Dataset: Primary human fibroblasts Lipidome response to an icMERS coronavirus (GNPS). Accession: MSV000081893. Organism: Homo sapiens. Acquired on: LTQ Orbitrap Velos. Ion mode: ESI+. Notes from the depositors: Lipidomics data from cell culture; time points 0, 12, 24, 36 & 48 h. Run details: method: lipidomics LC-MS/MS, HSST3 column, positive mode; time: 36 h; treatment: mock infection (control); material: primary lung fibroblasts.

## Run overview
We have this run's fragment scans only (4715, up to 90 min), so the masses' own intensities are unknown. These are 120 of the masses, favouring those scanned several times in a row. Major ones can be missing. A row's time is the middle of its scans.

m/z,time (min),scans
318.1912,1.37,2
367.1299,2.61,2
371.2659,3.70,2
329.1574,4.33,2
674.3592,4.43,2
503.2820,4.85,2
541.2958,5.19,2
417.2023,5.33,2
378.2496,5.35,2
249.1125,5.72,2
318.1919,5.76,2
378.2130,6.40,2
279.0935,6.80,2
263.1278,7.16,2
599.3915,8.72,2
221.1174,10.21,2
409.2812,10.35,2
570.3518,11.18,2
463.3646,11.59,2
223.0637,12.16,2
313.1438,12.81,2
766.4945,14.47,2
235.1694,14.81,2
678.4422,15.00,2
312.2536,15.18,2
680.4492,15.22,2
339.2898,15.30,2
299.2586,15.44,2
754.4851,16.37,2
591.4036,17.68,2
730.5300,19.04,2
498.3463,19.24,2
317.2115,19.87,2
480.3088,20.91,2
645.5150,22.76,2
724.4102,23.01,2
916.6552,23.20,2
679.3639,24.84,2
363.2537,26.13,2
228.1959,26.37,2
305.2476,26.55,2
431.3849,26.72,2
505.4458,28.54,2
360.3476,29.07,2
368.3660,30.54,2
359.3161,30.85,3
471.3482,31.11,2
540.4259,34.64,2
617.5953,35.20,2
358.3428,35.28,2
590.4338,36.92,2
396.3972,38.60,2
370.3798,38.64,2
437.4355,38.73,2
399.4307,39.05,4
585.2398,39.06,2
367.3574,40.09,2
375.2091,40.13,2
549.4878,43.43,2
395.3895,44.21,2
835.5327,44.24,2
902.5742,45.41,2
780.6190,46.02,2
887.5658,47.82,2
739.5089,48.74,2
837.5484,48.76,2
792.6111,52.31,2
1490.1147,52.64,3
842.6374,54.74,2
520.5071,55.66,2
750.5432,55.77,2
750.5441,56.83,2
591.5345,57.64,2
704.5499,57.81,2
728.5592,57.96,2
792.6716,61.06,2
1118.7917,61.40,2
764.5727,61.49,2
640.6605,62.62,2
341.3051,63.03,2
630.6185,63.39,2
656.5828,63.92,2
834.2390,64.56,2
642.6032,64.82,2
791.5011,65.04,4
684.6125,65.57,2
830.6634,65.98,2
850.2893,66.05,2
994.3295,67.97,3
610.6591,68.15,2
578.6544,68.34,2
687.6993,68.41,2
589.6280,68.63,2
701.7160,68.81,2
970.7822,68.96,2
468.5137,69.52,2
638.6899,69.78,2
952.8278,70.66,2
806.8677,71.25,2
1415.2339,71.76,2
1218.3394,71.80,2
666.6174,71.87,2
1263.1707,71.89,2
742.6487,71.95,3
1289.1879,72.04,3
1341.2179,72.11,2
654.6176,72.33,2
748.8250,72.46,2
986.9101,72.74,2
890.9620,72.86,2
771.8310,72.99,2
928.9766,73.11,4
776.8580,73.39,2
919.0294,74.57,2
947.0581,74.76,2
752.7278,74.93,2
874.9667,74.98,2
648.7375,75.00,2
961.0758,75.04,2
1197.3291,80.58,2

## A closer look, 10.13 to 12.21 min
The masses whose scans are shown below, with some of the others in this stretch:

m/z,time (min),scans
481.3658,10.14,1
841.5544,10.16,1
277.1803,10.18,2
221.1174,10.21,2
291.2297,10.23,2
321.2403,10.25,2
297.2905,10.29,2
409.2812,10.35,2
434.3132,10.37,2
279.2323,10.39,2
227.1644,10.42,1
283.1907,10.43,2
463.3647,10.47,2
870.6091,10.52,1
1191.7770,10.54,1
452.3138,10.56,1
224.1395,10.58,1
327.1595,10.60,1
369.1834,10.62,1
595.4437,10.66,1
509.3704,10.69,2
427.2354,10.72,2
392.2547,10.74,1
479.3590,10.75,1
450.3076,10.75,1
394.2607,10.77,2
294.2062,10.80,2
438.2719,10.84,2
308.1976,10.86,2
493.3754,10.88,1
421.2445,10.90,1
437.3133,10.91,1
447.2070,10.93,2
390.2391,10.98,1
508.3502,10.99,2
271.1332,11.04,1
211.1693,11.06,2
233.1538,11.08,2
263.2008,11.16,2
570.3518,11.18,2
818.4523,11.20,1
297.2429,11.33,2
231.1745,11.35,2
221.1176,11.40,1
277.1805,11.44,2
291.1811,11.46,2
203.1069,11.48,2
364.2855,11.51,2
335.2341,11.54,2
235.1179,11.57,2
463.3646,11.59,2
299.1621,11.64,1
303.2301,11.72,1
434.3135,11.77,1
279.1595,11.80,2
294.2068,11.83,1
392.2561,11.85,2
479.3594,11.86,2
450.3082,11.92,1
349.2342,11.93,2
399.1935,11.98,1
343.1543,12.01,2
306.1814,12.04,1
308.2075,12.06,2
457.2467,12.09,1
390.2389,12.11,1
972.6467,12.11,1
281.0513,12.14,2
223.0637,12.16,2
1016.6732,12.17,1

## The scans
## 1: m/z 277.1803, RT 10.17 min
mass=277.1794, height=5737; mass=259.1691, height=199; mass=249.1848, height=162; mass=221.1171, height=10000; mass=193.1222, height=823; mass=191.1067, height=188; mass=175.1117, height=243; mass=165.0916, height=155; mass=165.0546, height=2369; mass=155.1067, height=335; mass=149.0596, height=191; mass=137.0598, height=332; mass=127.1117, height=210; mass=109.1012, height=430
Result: Ion formula C17H25O3+; adduct and structure open.
Peak formulas, by exact mass:
277.1794: precursor
221.1171: C13H17O3+ (C4H8 lost)
193.1222: C12H17O2+ (C5H8O lost)
165.0546: C9H9O3+
109.1012: C8H13+

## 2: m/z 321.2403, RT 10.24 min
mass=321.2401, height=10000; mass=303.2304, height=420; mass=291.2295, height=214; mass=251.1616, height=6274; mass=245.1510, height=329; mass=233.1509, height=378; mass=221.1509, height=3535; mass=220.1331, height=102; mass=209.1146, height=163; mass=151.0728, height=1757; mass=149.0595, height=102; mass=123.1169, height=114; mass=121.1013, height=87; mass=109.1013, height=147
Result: Tentative composition C18H34NaO3+. This spectrum alone may not be enough to confirm it.
Peak formulas, by exact mass:
321.2401: precursor
303.2304: C18H32NaO2+ (H2O lost)
251.1616: C13H24NaO3+ (C5H10 lost)
233.1509: C13H22NaO2+ (C5H12O lost)
221.1509: C12H22NaO2+
151.0728: C7H12NaO2+

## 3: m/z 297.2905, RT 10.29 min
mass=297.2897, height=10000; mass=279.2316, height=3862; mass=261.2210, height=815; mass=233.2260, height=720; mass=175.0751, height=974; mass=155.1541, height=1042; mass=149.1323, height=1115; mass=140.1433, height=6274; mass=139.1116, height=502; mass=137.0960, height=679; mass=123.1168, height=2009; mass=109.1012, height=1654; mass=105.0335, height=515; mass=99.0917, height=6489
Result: Likely formula C18H36N2O ([M+H]+, ion C18H37N2O+).
Peak formulas, by exact mass:
297.2897: precursor
233.2260: C17H29+
155.1541: C9H19N2+
149.1323: C11H17+
140.1433: C9H18N+
139.1116: C9H15O+
137.0960: C9H13O+
123.1168: C9H15+
109.1012: C8H13+
99.0917: C5H11N2+
Possible structures for C18H36N2O [M+H]+ (probability):
N-(2,2,6,6-tetramethylpiperidin-4-yl)nonanamide, CCCCCCCCC(=O)NC1CC(C)(C)NC(C)(C)C1, p=0.16
CC1(C)CC(OC2CC(C)(C)NC(C)(C)C2)CC(C)(C)N1, p=0.14
CC1(C)CCCC(C)(C)N1N1C(C)(C)CC(O)CC1(C)C, p=0.10
something else, p=0.60

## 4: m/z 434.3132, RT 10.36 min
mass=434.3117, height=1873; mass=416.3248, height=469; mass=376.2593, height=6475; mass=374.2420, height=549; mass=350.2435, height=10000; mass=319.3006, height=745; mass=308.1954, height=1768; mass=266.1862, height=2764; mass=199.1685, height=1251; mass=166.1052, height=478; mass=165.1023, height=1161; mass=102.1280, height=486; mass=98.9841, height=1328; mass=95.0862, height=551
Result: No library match. No confident formula. By mass alone: 95.0862 C7H11+.

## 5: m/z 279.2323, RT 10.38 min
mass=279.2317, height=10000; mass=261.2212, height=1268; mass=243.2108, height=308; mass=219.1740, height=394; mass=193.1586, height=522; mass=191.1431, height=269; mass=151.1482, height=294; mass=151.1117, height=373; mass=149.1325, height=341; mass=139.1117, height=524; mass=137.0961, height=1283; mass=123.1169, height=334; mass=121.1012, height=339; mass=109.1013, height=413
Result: Ion formula C18H31O2+; adduct and structure open.
Peak formulas, by exact mass:
279.2317: precursor
261.2212: C18H29O+ (H2O lost)
243.2108: C18H27+ (2 H2O lost)
219.1740: C15H23O+ (C3H8O lost)
193.1586: C13H21O+ (C5H10O lost)
191.1431: C13H19O+ (C5H12O lost)
151.1482: C11H19+
151.1117: C10H15O+
149.1325: C11H17+
139.1117: C9H15O+
137.0961: C9H13O+
123.1169: C9H15+
121.1012: C9H13+
109.1013: C8H13+

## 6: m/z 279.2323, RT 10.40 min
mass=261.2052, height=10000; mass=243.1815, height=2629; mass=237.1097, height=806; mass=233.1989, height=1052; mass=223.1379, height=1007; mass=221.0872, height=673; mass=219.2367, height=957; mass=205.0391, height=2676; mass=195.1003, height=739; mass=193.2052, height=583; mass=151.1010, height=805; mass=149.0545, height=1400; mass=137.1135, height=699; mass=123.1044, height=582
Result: Ion formula C18H31O2+; adduct and structure open. This scan alone may not settle the call. Much of the strong signal is not assigned to this ion.

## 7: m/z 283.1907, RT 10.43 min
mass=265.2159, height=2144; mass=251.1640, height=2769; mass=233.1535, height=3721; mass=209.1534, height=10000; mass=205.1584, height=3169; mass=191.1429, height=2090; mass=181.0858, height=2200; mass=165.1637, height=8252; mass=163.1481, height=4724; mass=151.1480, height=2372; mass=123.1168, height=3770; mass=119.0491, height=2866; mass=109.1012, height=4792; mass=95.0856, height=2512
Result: Likely formula C16H26O4 ([M+H]+, ion C16H27O4+).
Peak formulas, by exact mass:
251.1640: C15H23O3+ (CH4O lost)
233.1535: C15H21O2+
209.1534: C13H21O2+ (C3H6O2 lost)
205.1584: C14H21O+ (C2H6O3 lost)
191.1429: C13H19O+ (C3H8O3 lost)
181.0858: C10H13O3+
165.1637: C12H21+
163.1481: C12H19+
151.1480: C11H19+
123.1168: C9H15+
119.0491: C8H7O+
109.1012: C8H13+
95.0856: C7H11+

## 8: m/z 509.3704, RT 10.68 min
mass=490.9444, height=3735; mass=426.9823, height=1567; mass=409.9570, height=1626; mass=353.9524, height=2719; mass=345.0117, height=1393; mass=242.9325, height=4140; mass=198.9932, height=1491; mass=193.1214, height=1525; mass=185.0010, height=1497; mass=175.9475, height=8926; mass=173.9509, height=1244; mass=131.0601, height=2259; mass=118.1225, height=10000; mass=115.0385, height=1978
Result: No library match. No confident formula. By mass alone: 131.0601 C8H7N2+, 118.1225 C6H16NO+, 115.0385 C5H7O3+.

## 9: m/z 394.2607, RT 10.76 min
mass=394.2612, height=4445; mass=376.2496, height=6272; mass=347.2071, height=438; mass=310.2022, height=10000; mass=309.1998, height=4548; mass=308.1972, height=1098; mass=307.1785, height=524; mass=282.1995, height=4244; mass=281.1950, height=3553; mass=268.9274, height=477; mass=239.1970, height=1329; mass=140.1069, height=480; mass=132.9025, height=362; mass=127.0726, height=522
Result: Tentative composition C21H34N3O4+. The selected precursor is its M+2 isotope peak.

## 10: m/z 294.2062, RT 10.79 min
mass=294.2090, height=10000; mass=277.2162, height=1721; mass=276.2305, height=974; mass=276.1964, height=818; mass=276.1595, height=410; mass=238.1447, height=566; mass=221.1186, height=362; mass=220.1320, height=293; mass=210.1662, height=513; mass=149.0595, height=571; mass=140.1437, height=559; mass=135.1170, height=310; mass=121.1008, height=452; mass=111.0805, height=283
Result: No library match. No confident formula. Losses from the precursor: H2O to 276.1964, C4H8 to 238.1447. By mass alone: 140.1437 C9H18N+, 135.1170 C10H15+, 121.1008 C9H13+.

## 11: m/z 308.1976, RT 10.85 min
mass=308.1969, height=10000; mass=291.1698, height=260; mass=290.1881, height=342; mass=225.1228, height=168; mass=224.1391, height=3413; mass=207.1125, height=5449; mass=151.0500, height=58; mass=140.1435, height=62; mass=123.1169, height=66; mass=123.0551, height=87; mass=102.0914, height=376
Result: Ion formula C16H26N3O3+; adduct and structure open.
Peak formulas, by exact mass:
308.1969: precursor
291.1698: C16H23N2O3+ (NH3 lost)
224.1391: C11H18N3O2+ (C5H8O lost)
207.1125: C11H15N2O2+
102.0914: C5H12NO+

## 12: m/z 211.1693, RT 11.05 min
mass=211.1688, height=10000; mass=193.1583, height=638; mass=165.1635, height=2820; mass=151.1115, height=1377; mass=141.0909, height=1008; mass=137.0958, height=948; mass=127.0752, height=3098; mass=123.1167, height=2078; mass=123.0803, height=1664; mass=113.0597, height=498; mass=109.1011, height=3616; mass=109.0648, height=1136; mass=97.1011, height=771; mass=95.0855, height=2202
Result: Likely formula C13H22O2 ([M+H]+, ion C13H23O2+).
Peak formulas, by exact mass:
211.1688: precursor
193.1583: C13H21O+ (H2O lost)
165.1635: C12H21+ (CH2O2 lost)
151.1115: C10H15O+ (C3H8O lost)
141.0909: C8H13O2+ (C5H10 lost)
137.0958: C9H13O+ (C4H10O lost)
127.0752: C7H11O2+ (C6H12 lost)
123.1167: C9H15+ (C4H8O2 lost)
123.0803: C8H11O+ (C5H12O lost)
113.0597: C6H9O2+ (C7H14 lost)
109.1011: C8H13+
109.0648: C7H9O+
97.1011: C7H13+
95.0855: C7H11+
Possible structures for C13H22O2 [M+H]+ (probability):
2-heptyl-3,4-dimethyl-2H-furan-5-one, CCCCCCCC1OC(=O)C(C)=C1C, p=0.17
5-methyl-3-(5-methylheptyl)furan-2(5H)-one, CCC(C)CCCCC1=CC(C)OC1=O, p=0.04
3-nonylideneoxolan-2-one, CCCCCCCCC=C1CCOC1=O, p=0.03
something else, p=0.76

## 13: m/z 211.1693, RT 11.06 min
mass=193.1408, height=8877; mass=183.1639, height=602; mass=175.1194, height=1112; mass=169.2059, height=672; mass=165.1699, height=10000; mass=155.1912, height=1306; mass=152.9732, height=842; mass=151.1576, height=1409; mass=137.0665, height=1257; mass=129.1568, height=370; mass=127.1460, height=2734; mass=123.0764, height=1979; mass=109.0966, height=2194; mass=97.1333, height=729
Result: Ion formula C13H23O2+; adduct and structure open. This scan alone may not settle the call. Much of the strong signal is not assigned to this ion.

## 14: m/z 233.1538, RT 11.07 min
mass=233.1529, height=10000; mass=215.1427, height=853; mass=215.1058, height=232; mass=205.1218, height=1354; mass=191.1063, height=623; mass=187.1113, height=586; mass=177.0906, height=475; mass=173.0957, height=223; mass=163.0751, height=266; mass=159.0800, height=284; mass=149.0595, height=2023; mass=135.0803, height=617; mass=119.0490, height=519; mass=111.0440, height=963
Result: Likely formula C15H20O2 ([M+H]+, ion C15H21O2+).
Peak formulas, by exact mass:
233.1529: precursor
215.1427: C15H19O+ (H2O lost)
205.1218: C13H17O2+ (C2H4 lost)
191.1063: C12H15O2+ (C3H6 lost)
187.1113: C13H15O+ (C2H6O lost)
177.0906: C11H13O2+ (C4H8 lost)
173.0957: C12H13O+ (C3H8O lost)
163.0751: C10H11O2+ (C5H10 lost)
159.0800: C11H11O+ (C4H10O lost)
149.0595: C9H9O2+ (C6H12 lost)
135.0803: C9H11O+ (C6H10O lost)
119.0490: C8H7O+
111.0440: C6H7O2+

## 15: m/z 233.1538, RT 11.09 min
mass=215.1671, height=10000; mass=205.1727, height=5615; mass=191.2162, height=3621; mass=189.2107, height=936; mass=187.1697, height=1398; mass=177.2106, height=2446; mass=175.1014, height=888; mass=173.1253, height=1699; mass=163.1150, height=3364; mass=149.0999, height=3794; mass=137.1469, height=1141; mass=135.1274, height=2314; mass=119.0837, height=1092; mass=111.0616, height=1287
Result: Ion formula C15H21O2+; adduct and structure open. This scan alone may not settle the call. Much of the strong signal is not assigned to this ion.

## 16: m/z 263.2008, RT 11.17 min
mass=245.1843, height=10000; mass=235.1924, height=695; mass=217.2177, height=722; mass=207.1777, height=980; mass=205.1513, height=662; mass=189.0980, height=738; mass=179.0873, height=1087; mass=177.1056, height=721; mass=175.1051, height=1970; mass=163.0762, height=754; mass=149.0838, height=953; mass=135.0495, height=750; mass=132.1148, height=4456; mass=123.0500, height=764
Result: Tentative composition C17H27O2+. This scan alone may not settle the call. Much of the strong signal is not assigned to this ion.

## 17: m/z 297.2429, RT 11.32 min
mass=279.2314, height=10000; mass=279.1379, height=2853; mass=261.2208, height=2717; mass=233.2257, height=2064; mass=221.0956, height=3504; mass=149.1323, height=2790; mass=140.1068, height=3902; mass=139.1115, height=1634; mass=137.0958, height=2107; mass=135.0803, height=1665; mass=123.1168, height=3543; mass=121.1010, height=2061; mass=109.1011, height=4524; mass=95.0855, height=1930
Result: Likely formula C18H32O3 ([M+H]+, ion C18H33O3+).
Peak formulas, by exact mass:
279.2314: C18H31O2+ (H2O lost)
261.2208: C18H29O+ (2 H2O lost)
233.2257: C17H29+ (CH2O2 + H2O lost)
149.1323: C11H17+
139.1115: C9H15O+
137.0958: C9H13O+
135.0803: C9H11O+
123.1168: C9H15+
121.1010: C9H13+
109.1011: C8H13+
95.0855: C7H11+

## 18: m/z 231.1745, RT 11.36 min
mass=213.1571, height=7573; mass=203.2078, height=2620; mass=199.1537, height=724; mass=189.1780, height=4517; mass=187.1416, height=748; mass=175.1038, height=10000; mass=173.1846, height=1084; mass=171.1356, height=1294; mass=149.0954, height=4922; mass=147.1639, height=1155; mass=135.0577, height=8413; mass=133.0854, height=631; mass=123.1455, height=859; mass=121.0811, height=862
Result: Ion formula C16H23O+; adduct and structure open. This scan alone may not settle the call. Much of the strong signal is not assigned to this ion.

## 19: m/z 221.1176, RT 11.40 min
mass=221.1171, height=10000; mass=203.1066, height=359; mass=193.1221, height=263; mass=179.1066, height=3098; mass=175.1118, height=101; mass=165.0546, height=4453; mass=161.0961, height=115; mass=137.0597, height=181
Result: Ion formula C13H17O3+; adduct and structure open.
Peak formulas, by exact mass:
221.1171: precursor
203.1066: C13H15O2+ (H2O lost)
193.1221: C12H17O2+ (CO lost)
179.1066: C11H15O2+ (C2H2O lost)
165.0546: C9H9O3+ (C4H8 lost)
137.0597: C8H9O2+ (C5H8O lost)

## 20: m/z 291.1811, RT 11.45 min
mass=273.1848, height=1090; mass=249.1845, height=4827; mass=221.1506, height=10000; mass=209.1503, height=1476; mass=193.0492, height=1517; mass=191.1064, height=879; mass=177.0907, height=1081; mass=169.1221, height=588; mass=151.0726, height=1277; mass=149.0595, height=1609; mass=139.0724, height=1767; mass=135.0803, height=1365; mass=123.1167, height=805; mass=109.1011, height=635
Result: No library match. No confident formula. By mass alone: 123.1167 C9H15+, 109.1011 C8H13+.

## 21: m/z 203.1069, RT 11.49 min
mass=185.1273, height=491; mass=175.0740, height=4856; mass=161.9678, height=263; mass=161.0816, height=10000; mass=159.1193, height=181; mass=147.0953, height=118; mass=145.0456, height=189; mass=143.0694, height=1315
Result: Ion formula C13H15O2+; adduct and structure open. This scan alone may not settle the call. Much of the strong signal is not assigned to this ion.

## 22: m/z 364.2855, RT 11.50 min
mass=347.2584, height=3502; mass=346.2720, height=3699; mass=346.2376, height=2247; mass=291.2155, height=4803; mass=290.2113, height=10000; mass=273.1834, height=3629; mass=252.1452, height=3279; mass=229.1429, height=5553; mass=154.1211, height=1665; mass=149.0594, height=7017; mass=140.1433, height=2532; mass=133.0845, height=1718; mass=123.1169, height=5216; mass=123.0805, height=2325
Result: Tentative composition C22H38NO3+. This scan alone may not settle the call.
Peak formulas, by exact mass:
347.2584: C22H35O3+ (NH3 lost)
346.2720: C22H36NO2+ (H2O lost)
290.2113: C18H28NO2+ (C4H10O lost)
149.0594: C9H9O2+
140.1433: C9H18N+
123.1169: C9H15+
123.0805: C8H11O+

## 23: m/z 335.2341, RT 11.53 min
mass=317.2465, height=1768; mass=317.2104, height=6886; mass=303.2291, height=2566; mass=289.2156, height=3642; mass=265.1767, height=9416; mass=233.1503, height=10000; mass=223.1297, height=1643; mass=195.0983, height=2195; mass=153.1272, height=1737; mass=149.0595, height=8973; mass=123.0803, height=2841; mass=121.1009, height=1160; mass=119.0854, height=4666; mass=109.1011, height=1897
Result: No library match. No confident formula. By mass alone: 121.1009 C9H13+, 119.0854 C9H11+, 109.1011 C8H13+.

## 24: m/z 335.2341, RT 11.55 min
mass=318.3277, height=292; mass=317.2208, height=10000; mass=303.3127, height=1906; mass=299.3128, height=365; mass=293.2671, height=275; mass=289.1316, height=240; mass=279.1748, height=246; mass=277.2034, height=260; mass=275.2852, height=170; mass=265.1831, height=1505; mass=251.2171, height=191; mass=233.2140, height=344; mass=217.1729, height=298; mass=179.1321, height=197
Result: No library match. Ranked ion formulas (unconfirmed): C19H31N2O3+, score 0.55. Top candidate: [M+H]+ of C19H30N2O3.

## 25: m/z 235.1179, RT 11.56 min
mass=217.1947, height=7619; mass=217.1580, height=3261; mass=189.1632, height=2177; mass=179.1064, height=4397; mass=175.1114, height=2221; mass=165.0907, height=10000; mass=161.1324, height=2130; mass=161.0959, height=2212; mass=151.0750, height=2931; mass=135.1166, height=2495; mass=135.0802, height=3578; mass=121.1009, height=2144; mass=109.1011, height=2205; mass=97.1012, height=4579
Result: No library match. No confident formula. By mass alone: 97.1012 C7H13+.

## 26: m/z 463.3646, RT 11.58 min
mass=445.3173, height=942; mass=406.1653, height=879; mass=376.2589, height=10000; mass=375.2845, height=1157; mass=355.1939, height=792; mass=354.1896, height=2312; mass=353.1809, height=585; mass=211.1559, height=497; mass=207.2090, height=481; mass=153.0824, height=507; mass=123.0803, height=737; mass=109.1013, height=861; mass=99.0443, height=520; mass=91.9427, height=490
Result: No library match. No confident formula. By mass alone: 109.1013 C8H13+, 99.0443 C5H7O2+.

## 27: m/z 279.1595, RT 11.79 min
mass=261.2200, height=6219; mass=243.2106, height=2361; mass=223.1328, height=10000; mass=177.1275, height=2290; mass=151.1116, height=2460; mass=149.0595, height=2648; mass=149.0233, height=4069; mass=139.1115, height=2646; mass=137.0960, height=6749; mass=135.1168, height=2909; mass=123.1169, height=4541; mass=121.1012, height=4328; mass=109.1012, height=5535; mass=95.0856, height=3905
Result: Likely formula C16H22O4 ([M+H]+, ion C16H23O4+). Likely class: Benzene and substituted derivatives.
Peak formulas, by exact mass:
223.1328: C13H19O3+ (C3H4O lost)
177.1275: C12H17O+
151.1116: C10H15O+
149.0595: C9H9O2+
149.0233: C8H5O3+
139.1115: C9H15O+
137.0960: C9H13O+
135.1168: C10H15+
123.1169: C9H15+
121.1012: C9H13+
109.1012: C8H13+
95.0856: C7H11+
Possible structures for C16H22O4 [M+H]+ (probability):
Dibutyl phthalate, CCCCOC(=O)c1ccccc1C(=O)OCCCC, p=0.19
Diisobutyl phthalate, CC(C)COC(=O)c1ccccc1C(=O)OCC(C)C, p=0.12
something else, p=0.69

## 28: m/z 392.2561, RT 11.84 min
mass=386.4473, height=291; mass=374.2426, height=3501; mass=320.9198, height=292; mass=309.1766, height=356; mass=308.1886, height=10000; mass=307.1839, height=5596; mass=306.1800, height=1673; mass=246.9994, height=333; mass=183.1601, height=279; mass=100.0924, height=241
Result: Likely formula C21H33N3O4 ([M+H]+, ion C21H34N3O4+). This scan alone may not settle the call.
Peak formulas, by exact mass:
374.2426: C21H32N3O3+ (H2O lost)
308.1886: C20H24N2O+•
306.1800: C16H24N3O3+ (C5H10O lost)

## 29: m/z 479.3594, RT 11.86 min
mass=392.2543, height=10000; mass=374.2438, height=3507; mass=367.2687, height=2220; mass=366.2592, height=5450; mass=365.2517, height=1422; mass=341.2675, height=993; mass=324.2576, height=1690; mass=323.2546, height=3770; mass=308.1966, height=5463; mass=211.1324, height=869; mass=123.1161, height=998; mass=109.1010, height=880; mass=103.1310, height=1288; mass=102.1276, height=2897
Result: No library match. No confident formula. By mass alone: 123.1161 C9H15+, 109.1010 C8H13+, 102.1276 C6H16N+.

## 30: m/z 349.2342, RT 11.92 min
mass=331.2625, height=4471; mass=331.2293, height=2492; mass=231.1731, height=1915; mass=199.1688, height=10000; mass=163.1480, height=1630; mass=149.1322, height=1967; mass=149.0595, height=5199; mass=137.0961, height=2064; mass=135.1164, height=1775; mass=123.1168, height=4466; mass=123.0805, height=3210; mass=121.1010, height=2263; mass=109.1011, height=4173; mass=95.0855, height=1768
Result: Tentative composition C19H34NaO4+. Another ion of the same compound would help confirm this.
Peak formulas, by exact mass:
199.1688: C12H23O2+
163.1480: C12H19+
149.1322: C11H17+
149.0595: C9H9O2+
137.0961: C9H13O+
135.1164: C10H15+
123.1168: C9H15+
123.0805: C8H11O+
121.1010: C9H13+
109.1011: C8H13+
95.0855: C7H11+

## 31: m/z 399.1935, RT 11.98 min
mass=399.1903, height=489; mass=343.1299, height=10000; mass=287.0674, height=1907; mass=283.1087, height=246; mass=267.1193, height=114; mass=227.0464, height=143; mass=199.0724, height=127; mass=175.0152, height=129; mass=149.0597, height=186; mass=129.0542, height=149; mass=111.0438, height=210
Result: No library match. Ranked ion formulas (unconfirmed): C25H28NaO3+, score 0.09. Losses from the precursor: C4H8 to 343.1299.

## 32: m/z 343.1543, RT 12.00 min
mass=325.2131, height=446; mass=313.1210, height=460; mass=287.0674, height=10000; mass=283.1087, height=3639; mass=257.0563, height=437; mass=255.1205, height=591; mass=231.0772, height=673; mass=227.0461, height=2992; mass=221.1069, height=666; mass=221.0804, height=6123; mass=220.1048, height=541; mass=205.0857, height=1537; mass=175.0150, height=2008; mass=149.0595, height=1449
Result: Likely calcium adduct ion: CaC14H27N2O5+.

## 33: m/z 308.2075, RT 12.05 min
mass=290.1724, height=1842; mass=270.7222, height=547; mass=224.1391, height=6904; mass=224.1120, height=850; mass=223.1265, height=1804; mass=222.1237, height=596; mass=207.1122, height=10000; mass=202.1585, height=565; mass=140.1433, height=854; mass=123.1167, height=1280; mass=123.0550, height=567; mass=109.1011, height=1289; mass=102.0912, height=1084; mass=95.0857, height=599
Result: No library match. No confident formula. By mass alone: 140.1433 C9H18N+, 95.0857 C7H11+.

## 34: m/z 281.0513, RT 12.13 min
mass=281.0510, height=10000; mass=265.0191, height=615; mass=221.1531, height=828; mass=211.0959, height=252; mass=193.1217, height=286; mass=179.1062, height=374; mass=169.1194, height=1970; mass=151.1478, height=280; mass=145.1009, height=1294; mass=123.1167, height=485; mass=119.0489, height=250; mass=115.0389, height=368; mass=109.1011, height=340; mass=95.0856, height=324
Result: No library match. No confident formula. By mass alone: 115.0389 C5H7O3+.

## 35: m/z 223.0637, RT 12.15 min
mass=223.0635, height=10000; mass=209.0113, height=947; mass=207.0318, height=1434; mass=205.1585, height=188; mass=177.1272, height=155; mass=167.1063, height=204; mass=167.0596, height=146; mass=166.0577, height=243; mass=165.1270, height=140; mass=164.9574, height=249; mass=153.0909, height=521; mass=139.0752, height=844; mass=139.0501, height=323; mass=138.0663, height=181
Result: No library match. No confident formula.

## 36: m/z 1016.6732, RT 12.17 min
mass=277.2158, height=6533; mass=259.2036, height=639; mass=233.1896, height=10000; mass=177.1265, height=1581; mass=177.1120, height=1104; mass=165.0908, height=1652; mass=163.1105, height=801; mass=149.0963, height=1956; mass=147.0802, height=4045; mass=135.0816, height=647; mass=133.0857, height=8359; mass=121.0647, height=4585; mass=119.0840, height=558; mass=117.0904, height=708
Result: Likely formula C50H94O19 ([M+NH4]+, ion C50H98NO19+).
Peak formulas, by exact mass:
277.2158: C18H29O2+
233.1896: C16H25O+
177.1265: C12H17O+
177.1120: C8H17O4+
165.0908: C10H13O2+
149.0963: C10H13O+
147.0802: C10H11O+
133.0857: C6H13O3+
121.0647: C8H9O+
117.0904: C6H13O2+
Possible structures for C50H94O19 [M+NH4]+ (probability):
CC(C)(C)CC(C)(C)c1ccc(OCCOCCOCCOCCOCCOCCOCCOCCOCCOCCOCCOCCOCCOCCOCCOCCOCCOCCO)cc1, p=0.15
CCCCCCCCc1ccc(OCCOCCOCCOCCOCCOCCOCCOCCOCCOCCOCCOCCOCCOCCOCCOCCOCCOCCO)cc1, p=0.15
something else, p=0.70

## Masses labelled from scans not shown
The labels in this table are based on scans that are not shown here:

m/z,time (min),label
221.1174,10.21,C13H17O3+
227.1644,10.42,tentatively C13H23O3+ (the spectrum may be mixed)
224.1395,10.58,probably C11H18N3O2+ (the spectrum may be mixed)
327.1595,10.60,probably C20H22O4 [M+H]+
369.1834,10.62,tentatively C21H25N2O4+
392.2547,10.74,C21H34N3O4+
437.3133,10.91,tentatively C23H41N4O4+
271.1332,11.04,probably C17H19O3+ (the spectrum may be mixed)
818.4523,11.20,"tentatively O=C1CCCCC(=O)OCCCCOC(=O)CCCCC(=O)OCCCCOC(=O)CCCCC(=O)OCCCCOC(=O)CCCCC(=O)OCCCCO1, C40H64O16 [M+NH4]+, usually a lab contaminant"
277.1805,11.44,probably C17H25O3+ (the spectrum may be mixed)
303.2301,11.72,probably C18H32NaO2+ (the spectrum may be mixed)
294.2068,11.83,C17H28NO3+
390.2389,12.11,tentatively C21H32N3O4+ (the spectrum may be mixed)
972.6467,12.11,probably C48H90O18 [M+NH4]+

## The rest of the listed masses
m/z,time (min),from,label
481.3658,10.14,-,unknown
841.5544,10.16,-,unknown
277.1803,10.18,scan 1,C17H25O3+
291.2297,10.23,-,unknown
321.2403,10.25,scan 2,tentatively C18H34NaO3+
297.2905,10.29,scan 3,probably C18H36N2O [M+H]+
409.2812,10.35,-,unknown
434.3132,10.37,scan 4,unknown
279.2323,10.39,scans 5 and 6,C18H31O2+
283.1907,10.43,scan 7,probably C16H26O4 [M+H]+
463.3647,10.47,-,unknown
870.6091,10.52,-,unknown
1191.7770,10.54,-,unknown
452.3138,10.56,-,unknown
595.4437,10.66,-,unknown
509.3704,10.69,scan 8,unknown
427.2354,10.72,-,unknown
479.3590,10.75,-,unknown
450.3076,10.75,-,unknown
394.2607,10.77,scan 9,perhaps an isotope peak of C21H34N3O4+
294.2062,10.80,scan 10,unknown
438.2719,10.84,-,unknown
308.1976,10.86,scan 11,C16H26N3O3+
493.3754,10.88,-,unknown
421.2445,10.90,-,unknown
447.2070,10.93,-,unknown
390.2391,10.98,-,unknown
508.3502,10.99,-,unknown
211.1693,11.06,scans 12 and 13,probably C13H22O2 [M+H]+
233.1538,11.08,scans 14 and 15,probably C15H20O2 [M+H]+
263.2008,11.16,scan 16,tentatively C17H27O2+ (the spectrum may be mixed)
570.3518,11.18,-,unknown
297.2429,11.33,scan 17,probably C18H32O3 [M+H]+
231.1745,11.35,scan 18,probably C16H23O+ (the spectrum may be mixed)
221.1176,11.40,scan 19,C13H17O3+
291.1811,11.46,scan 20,unknown
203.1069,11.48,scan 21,probably C13H15O2+ (the spectrum may be mixed)
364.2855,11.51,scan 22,tentatively C22H38NO3+
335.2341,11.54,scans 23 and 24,unknown
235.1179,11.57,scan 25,unknown
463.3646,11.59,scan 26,unknown
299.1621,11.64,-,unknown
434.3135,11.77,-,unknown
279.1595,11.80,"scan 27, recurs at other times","probably C16H22O4 [M+H]+ (perhaps background, or a peak's tail)"
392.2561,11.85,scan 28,probably C21H33N3O4 [M+H]+
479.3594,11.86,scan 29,unknown
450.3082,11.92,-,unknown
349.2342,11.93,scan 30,tentatively C19H34NaO4+
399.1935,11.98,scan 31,unknown
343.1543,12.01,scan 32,probably a calcium adduct ion
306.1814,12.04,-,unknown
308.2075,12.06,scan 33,unknown
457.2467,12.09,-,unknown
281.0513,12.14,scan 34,unknown
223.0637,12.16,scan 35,unknown
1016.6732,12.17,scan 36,probably C50H94O19 [M+NH4]+